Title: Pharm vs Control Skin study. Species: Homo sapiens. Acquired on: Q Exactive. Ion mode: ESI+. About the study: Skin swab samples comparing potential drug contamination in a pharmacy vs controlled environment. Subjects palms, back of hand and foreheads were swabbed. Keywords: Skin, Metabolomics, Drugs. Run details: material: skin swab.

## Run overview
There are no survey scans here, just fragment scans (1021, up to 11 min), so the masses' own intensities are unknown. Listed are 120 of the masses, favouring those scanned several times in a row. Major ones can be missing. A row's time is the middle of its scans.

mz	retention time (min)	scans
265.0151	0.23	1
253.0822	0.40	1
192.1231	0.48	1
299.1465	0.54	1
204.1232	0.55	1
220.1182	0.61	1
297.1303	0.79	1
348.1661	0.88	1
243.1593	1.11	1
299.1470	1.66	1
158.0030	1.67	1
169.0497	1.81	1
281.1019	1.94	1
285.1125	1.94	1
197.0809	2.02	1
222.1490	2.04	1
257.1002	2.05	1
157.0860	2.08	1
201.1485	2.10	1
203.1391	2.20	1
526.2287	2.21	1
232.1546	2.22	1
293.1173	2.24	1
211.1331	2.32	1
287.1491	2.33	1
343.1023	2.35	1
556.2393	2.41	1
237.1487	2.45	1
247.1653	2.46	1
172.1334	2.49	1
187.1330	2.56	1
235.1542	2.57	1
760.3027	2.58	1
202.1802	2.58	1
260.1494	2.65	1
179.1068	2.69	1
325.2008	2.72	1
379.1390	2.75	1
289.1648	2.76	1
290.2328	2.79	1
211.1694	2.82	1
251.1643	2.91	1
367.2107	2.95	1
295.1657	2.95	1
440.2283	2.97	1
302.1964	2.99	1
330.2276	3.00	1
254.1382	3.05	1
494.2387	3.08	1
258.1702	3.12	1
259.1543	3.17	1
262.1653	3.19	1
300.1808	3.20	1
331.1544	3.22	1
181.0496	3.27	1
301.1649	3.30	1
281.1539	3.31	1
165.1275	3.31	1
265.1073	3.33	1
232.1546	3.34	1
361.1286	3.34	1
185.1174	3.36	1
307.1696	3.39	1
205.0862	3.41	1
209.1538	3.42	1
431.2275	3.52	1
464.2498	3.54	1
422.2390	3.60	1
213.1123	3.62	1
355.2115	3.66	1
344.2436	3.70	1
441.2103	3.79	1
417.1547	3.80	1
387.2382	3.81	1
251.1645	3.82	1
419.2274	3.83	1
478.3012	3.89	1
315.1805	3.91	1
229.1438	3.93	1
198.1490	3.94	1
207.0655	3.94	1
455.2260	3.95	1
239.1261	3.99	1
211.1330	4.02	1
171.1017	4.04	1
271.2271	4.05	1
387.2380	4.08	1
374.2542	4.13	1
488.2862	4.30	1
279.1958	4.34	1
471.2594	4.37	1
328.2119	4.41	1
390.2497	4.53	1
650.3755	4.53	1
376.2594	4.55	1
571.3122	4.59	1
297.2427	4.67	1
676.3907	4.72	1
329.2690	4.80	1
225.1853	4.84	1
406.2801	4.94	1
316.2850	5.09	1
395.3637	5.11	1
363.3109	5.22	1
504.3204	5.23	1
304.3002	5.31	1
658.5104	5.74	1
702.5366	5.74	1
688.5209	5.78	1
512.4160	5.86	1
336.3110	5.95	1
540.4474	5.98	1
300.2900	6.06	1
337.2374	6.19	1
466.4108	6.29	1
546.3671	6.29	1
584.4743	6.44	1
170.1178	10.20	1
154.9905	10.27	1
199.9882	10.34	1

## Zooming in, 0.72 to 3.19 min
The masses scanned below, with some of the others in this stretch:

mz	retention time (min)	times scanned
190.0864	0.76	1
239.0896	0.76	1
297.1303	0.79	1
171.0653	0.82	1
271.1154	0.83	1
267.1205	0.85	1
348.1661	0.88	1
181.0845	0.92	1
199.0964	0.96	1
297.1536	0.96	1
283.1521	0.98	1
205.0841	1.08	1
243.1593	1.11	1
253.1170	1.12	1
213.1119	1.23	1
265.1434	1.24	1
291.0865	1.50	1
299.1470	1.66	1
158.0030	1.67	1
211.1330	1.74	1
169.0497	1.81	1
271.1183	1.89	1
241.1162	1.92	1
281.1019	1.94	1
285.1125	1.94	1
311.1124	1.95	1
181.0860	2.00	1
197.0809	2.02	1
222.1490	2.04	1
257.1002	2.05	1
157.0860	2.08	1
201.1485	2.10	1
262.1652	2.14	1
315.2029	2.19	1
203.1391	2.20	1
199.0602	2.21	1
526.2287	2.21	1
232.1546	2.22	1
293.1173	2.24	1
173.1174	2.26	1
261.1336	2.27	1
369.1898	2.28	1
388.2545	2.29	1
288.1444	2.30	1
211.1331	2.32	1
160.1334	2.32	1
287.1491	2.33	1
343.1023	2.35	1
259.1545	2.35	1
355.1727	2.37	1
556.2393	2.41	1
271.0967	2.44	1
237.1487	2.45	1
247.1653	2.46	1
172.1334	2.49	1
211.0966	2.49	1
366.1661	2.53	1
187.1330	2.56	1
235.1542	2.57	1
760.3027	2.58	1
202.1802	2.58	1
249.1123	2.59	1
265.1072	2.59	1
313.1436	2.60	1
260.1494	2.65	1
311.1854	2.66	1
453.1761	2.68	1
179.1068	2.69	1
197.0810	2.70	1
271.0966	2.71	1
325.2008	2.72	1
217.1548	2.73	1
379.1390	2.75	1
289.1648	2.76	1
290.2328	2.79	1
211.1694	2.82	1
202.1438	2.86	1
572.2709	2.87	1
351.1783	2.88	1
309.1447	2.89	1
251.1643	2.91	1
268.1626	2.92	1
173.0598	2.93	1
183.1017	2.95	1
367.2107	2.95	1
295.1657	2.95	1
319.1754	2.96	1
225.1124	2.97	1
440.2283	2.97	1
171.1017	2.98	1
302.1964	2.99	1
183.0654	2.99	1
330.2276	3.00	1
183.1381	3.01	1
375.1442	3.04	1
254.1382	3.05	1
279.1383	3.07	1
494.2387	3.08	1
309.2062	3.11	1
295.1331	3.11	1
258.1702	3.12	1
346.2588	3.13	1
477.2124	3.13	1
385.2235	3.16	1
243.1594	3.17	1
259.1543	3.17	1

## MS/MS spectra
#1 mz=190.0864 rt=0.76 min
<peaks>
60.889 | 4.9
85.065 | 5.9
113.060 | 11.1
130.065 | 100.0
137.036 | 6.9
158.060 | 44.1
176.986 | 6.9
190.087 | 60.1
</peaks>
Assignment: Ion C11H12NO2+, likely [M+H]+ of C11H11NO2; structure open.
Possible structures for C11H11NO2 [M+H]+ (probability): Indole-3-propionic acid, O=C(O)CCc1c[nH]c2ccccc12 0.11; something else 0.89

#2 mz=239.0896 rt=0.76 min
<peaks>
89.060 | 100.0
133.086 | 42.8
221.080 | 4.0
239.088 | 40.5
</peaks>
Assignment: Ion C10H16NaO5+, likely [M+Na]+ of C10H16O5; structure open. This scan alone may not settle the call.

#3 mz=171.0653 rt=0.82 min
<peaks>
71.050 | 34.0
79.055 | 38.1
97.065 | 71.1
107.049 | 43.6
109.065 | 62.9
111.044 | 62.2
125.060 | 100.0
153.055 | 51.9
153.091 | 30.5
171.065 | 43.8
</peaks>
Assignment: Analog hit: Hydroxyphenyllactic acid | O=C(O)C(O)Cc1ccc(O)cc1 | [M+H]+ | delta -12.0000 | -C. Likely C8H10O4, observed as [M+H]+. Treat the relationship as a lead only.

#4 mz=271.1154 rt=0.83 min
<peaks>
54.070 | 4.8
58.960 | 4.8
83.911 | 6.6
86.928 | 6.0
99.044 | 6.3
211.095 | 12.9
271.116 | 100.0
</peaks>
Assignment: Mass differences fit C2H4O2 to 211.095. Ion formula probably C11H20NaO6+.

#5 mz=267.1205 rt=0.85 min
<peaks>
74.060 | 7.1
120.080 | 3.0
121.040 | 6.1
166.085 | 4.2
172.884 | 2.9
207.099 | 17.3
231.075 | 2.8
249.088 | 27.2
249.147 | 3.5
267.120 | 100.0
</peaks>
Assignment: Mass differences fit C2H4O2 to 207.099. Fragments with one fitting formula: 74.060 C3H8NO+.

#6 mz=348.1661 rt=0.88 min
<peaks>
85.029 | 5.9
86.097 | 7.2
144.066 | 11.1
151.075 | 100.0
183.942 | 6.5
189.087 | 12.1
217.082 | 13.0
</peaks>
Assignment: Tentatively COc1cc(CCO)ccc1OC1OC(CO)C(O)C(O)C1O or a related isomer (C15H22O8, [M+NH4]+).

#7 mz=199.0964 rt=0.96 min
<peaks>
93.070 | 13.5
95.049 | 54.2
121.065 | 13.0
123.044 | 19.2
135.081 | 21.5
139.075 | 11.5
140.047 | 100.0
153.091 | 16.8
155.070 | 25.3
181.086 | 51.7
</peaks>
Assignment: Mass differences fit H2O to 181.086, CH2O2 to 153.091, C2H4O2 to 139.075, CH2O2 + H2O to 135.081. Ion C10H15O4+, likely [M+H]+ of C10H14O4; structure open. This scan alone may not settle the call.

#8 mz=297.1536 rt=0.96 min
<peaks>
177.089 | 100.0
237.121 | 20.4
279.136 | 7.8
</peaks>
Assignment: Ion formula probably C12H25O8+. Another ion of the same compound would help confirm this. Much of the strong signal is not assigned to this ion.

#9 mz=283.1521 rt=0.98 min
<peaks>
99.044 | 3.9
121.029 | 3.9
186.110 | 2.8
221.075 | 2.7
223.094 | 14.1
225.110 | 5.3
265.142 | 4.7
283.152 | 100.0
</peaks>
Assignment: Mass differences fit H2O to 265.142. Ion formula probably C13H24NaO5+.

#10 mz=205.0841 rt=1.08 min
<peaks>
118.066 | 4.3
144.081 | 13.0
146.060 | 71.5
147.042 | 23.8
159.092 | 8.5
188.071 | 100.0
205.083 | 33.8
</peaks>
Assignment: Ion formula probably C10H14NaO3+. Another ion of the same compound would help confirm this. Much of the strong signal is not assigned to this ion.

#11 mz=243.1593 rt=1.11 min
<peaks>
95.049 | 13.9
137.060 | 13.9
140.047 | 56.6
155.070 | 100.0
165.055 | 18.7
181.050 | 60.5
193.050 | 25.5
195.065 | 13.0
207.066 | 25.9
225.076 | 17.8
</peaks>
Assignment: Ion formula probably C13H23O4+.

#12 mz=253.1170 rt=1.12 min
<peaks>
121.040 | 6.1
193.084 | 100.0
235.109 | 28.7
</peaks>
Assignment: Ion formula probably C10H18N2NaO4+. This scan alone may not settle the call.

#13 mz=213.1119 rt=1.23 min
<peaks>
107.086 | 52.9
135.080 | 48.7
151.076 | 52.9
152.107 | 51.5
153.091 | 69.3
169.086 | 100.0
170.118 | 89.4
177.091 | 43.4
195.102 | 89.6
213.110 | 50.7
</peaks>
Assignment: Mass differences fit H2O to 195.102, 2 H2O to 177.091, C2H4O2 to 153.091. Fragments with one fitting formula: 169.086 C9H13O3+, 152.107 C9H14NO+, 151.076 C9H11O2+, 135.080 C9H11O+, 107.086 C8H11+.

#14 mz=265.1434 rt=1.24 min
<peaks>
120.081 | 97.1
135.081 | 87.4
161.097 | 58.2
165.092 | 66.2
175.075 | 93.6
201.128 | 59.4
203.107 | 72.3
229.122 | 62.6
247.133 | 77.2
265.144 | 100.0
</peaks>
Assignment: Mass differences fit H2O to 247.133, 2 H2O to 229.122, CH2O2 + H2O to 201.128. Fragments with one fitting formula: 165.092 C10H13O2+, 135.081 C9H11O+, 120.081 C8H10N+. Often a marker: 120.081 (phenylalanine immonium); isomers are possible.

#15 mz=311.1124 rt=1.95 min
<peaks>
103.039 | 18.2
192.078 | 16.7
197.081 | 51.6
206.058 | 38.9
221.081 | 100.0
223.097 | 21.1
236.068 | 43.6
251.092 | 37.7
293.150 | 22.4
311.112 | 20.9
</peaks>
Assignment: The ion is C15H19O7+.

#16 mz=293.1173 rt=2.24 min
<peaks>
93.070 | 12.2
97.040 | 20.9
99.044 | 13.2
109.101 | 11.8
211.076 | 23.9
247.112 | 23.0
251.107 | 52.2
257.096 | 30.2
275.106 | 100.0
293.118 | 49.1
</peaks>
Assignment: The ion is C19H17O3+.

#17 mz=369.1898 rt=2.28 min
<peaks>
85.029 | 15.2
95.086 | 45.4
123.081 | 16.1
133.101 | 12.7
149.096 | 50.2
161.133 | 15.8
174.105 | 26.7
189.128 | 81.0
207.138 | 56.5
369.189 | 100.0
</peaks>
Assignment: Fragments with one fitting formula: 161.133 C12H17+, 149.096 C10H13O+, 133.101 C10H13+, 95.086 C7H11+, 85.029 C4H5O2+. Formula candidates: C13H30N4O6P+ 0.14. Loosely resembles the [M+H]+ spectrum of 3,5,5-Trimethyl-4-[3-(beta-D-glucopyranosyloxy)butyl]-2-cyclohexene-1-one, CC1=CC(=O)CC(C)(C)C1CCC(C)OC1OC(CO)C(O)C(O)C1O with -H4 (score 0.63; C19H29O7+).

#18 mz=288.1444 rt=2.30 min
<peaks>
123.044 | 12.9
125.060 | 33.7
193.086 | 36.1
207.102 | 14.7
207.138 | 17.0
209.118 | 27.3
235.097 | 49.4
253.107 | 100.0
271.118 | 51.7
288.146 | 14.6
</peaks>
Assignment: The ion is C13H22NO6+.

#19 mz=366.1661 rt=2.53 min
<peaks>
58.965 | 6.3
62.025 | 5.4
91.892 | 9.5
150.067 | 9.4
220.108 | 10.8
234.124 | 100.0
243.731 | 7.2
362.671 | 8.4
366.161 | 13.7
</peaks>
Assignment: Mass differences fit C5H8O4 to 234.124, C6H10O4 to 220.108. Formula candidates: C17H24N3O6+ 0.26.

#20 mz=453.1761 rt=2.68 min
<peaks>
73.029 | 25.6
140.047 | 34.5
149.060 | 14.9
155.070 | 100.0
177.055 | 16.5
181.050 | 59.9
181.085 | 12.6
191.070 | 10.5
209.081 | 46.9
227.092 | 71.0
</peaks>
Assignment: The ion is C22H29O10+. Likely class: Organooxygen compounds.

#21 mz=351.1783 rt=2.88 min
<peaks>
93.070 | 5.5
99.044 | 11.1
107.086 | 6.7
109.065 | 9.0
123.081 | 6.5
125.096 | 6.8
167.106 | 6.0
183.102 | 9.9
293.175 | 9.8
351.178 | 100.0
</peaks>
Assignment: Ion C17H28NaO6+, likely [M+Na]+ of C17H28O6; structure open. This scan alone may not settle the call.

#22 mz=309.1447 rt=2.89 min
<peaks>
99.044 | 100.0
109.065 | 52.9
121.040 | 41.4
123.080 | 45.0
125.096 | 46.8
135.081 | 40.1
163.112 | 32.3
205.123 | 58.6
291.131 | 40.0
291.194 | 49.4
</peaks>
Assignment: Ion C15H21N2O5+, likely [M+H]+ of C15H20N2O5; structure open. This scan alone may not settle the call.

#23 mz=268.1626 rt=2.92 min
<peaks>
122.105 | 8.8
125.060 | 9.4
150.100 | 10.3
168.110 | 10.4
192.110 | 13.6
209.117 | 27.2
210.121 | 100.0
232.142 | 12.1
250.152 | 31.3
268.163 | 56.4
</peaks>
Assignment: Mass differences fit H2O to 250.152, 2 H2O to 232.142. The ion is C15H23O4+. What was isolated is the M+1 isotope of that ion.

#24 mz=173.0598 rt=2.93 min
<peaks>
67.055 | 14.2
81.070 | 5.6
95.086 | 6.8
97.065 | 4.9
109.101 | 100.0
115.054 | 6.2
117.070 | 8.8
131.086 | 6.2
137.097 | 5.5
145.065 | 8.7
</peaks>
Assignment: Ion formula probably C11H9O2+. Much of the strong signal is not assigned to this ion.

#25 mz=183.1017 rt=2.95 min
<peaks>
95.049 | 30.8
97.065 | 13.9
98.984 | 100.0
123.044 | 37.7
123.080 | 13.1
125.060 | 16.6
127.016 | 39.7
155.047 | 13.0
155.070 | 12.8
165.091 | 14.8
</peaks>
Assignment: Mass differences fit H2O to 165.091, C2H4 to 155.070. The ion is C10H15O3+. Much of the strong signal is not assigned to this ion.

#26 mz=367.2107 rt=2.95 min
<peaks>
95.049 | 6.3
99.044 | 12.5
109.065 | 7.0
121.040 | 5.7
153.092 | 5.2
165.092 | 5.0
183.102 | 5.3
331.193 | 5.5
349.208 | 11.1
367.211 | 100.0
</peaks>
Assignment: Ion C18H32NaO6+, likely [M+Na]+ of C18H32O6; structure open.

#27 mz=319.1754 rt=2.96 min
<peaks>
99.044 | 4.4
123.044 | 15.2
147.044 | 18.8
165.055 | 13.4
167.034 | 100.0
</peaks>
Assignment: The ion is C15H27O7+. Another ion of the same compound would help confirm this.

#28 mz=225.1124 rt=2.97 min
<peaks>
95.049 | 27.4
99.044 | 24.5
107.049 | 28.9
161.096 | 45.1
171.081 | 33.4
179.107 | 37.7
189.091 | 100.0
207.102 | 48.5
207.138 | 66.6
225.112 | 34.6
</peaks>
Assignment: Mass differences fit H2O to 207.102, 2 H2O to 189.091, CH2O2 to 179.107, CH2O2 + H2O to 161.096. Ion C12H17O4+, likely [M+H]+ of C12H16O4; structure open.

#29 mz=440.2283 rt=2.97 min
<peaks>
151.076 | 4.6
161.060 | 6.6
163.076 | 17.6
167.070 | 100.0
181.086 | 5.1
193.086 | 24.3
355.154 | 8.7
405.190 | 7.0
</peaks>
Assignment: Tentatively 5,5'-Dimethoxysecoisolariciresinol, COc1cc(CC(CO)C(CO)Cc2cc(OC)c(O)c(OC)c2)cc(OC)c1O (C22H30O8, [M+NH4]+).
Possible structures for C22H30O8 [M+NH4]+ (probability): 5,5'-Dimethoxysecoisolariciresinol, COc1cc(CC(CO)C(CO)Cc2cc(OC)c(O)c(OC)c2)cc(OC)c1O 0.54; something else 0.46

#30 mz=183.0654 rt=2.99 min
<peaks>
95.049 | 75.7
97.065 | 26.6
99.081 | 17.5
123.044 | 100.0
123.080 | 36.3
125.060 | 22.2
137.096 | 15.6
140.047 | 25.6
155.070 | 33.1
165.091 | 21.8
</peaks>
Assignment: Mass differences fit CO to 155.070, C2H4O2 to 123.044, C3H2O3 to 97.065. Tentatively Syringaldehyde, COc1cc(C=O)cc(OC)c1O or a related isomer (C9H10O4, [M+H]+). Likely class: Phenols.
Possible structures for C9H10O4 [M+H]+ (probability): Syringaldehyde, COc1cc(C=O)cc(OC)c1O 0.18; something else 0.82

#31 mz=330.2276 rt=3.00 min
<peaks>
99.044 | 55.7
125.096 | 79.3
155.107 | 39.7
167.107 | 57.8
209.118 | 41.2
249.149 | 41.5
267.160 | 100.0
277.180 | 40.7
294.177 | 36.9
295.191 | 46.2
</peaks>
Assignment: Mass differences fit H2O + NH3 to 295.191. Ion C17H32NO5+, likely [M+NH4]+ of C17H28O5; structure open.

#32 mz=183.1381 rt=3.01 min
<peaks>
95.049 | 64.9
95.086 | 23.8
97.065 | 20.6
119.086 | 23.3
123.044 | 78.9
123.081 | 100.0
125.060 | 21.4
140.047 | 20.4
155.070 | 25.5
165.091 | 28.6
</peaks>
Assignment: The ion is C11H19O2+.

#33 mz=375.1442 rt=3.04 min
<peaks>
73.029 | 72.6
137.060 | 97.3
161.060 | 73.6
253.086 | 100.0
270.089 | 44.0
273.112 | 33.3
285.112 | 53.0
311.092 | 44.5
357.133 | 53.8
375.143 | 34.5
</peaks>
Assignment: Mass differences fit H2O to 357.133. Tentatively COc1cc(C2Oc3c(OC)cc(C(=O)CCO)cc3C2CO)ccc1O or a related isomer (C20H22O7, [M+H]+).
Possible structures for C20H22O7 [M+H]+ (probability): COc1cc(C2Oc3c(OC)cc(C(=O)CCO)cc3C2CO)ccc1O 0.36; something else 0.64

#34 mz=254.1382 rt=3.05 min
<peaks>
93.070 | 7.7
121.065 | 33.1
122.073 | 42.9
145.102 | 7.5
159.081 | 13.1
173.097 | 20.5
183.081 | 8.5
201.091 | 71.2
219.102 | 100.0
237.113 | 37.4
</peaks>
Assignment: Mass differences fit NH3 to 237.113, H2O + NH3 to 219.102. Ion formula probably C13H20NO4+.

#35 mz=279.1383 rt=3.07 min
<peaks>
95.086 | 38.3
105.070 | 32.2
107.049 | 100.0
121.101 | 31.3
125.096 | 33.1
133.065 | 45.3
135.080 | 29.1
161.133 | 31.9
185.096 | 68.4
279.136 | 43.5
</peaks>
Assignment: Ion C19H19O2+, likely [M+H]+ of C19H18O2; structure open.
Possible structures for C19H18O2 [M+H]+ (probability): 4-[7-(4-hydroxyphenyl)hepta-1,4,6-trienyl]phenol, Oc1ccc(C=CC=CCC=Cc2ccc(O)cc2)cc1 0.20; something else 0.80

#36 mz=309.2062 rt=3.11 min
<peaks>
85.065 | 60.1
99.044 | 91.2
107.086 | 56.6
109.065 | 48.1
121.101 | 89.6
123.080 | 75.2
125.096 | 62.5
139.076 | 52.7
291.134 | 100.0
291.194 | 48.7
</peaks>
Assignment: The ion is C18H29O4+.

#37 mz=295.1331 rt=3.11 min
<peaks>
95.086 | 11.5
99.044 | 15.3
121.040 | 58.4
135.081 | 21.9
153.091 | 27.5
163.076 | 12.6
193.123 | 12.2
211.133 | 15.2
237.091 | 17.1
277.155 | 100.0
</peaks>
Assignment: Fragments with one fitting formula: 135.081 C9H11O+, 99.044 C5H7O2+, 95.086 C7H11+.

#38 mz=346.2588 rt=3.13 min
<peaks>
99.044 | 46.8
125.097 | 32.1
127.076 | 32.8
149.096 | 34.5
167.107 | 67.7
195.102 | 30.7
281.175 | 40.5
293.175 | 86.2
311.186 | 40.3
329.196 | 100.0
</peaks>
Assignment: Ion C18H36NO5+, likely [M+NH4]+ of C18H32O5; structure open.

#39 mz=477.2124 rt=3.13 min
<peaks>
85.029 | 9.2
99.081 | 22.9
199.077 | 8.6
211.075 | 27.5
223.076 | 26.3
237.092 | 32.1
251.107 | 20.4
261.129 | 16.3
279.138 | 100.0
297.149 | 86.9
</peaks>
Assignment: Ion C25H33O9+, likely [M+H]+ of C25H32O9; structure open.

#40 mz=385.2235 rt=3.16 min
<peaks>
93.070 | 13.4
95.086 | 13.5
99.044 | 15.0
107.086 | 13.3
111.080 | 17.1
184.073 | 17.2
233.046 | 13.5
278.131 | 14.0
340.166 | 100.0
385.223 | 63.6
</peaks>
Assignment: Mass differences fit C2H7N to 340.166. Fragments with one fitting formula: 111.080 C7H11O+, 107.086 C8H11+, 99.044 C5H7O2+, 95.086 C7H11+, 93.070 C7H9+. Formula candidates: C21H29N4O3+ 0.33.

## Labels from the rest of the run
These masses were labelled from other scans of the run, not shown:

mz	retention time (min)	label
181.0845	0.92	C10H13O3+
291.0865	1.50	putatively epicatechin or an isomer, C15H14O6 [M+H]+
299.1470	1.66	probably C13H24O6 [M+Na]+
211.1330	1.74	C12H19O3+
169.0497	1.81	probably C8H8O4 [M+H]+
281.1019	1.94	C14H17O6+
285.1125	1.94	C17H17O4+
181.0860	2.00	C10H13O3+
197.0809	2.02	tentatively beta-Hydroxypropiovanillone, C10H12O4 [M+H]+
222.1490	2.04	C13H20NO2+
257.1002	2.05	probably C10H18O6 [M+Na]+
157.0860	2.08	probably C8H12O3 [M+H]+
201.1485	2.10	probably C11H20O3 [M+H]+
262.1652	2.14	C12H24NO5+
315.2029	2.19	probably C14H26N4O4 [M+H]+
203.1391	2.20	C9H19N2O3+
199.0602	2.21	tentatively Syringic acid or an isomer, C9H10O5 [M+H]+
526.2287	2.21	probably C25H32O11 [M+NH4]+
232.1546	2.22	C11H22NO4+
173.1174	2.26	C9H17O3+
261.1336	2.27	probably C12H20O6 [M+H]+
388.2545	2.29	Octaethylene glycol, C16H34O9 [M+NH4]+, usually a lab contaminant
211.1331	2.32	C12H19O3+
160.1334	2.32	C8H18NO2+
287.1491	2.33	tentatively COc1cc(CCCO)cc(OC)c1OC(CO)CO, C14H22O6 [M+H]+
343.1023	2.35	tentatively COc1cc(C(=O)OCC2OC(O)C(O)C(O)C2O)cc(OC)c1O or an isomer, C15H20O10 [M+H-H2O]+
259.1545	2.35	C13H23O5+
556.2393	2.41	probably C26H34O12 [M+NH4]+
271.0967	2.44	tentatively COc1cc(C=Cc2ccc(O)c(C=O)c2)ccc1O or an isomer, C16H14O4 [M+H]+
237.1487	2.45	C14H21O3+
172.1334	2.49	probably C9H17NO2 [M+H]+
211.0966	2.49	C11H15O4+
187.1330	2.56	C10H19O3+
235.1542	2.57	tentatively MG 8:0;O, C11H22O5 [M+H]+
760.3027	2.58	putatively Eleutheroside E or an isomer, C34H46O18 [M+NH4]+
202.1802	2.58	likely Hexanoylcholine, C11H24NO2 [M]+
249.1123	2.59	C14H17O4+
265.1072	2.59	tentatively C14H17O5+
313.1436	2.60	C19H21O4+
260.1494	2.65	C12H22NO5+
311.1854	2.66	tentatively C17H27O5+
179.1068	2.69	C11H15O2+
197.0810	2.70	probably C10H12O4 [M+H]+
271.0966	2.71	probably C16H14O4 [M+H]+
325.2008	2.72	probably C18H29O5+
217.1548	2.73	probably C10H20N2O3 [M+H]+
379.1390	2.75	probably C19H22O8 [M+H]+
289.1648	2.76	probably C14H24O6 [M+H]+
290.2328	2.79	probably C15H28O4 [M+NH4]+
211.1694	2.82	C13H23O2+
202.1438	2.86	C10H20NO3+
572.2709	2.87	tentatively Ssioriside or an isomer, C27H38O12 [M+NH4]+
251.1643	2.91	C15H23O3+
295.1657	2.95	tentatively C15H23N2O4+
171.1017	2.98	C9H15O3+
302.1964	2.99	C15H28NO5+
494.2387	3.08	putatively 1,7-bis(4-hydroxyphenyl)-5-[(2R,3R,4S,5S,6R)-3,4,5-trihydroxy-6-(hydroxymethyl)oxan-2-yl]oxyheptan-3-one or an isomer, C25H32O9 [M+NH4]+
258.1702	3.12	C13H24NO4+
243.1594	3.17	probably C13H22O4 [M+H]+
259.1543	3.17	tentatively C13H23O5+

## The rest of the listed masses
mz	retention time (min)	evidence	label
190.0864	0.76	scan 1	probably C11H11NO2 [M+H]+
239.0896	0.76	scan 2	probably C10H16O5 [M+Na]+
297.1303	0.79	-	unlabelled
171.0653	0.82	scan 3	probably C8H10O4 [M+H]+
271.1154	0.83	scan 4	tentatively C11H20NaO6+
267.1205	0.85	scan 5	unlabelled
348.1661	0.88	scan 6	tentatively COc1cc(CCO)ccc1OC1OC(CO)C(O)C(O)C1O or an isomer, C15H22O8 [M+NH4]+
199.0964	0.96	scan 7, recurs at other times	probably C10H14O4 [M+H]+ (perhaps background, or a peak's tail)
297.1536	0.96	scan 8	tentatively C12H25O8+ (the spectrum may be mixed)
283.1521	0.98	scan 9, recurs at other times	tentatively C13H24NaO5+ (perhaps background, or a peak's tail)
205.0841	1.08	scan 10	tentatively C10H14NaO3+ (the spectrum may be mixed)
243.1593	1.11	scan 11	tentatively C13H23O4+
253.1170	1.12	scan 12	tentatively C10H18N2NaO4+
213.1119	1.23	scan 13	unlabelled
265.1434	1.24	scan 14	unlabelled
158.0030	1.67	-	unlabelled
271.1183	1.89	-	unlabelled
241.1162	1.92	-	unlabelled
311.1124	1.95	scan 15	C15H19O7+
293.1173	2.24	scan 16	C19H17O3+
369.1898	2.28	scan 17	unlabelled
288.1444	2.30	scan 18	C13H22NO6+
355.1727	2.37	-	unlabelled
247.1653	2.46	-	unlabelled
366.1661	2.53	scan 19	unlabelled
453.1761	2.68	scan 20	C22H29O10+
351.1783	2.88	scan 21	probably C17H28O6 [M+Na]+
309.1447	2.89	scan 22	probably C15H20N2O5 [M+H]+
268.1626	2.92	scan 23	perhaps an isotope peak of C15H23O4+
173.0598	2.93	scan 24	tentatively C11H9O2+ (the spectrum may be mixed)
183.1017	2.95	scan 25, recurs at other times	probably C10H15O3+ (the spectrum may be mixed) (perhaps background, or a peak's tail)
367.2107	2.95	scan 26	probably C18H32O6 [M+Na]+
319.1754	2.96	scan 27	probably C15H27O7+
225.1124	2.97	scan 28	probably C12H16O4 [M+H]+
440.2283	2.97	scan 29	tentatively 5,5'-Dimethoxysecoisolariciresinol, C22H30O8 [M+NH4]+
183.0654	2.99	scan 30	tentatively Syringaldehyde or an isomer, C9H10O4 [M+H]+
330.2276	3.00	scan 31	probably C17H28O5 [M+NH4]+
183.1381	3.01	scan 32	C11H19O2+
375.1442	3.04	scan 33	tentatively COc1cc(C2Oc3c(OC)cc(C(=O)CCO)cc3C2CO)ccc1O or an isomer, C20H22O7 [M+H]+
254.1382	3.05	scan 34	tentatively C13H20NO4+
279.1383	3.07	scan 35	probably C19H18O2 [M+H]+
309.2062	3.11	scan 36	C18H29O4+
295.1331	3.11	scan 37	unlabelled
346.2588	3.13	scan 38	probably C18H32O5 [M+NH4]+
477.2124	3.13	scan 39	probably C25H32O9 [M+H]+
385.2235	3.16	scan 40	unlabelled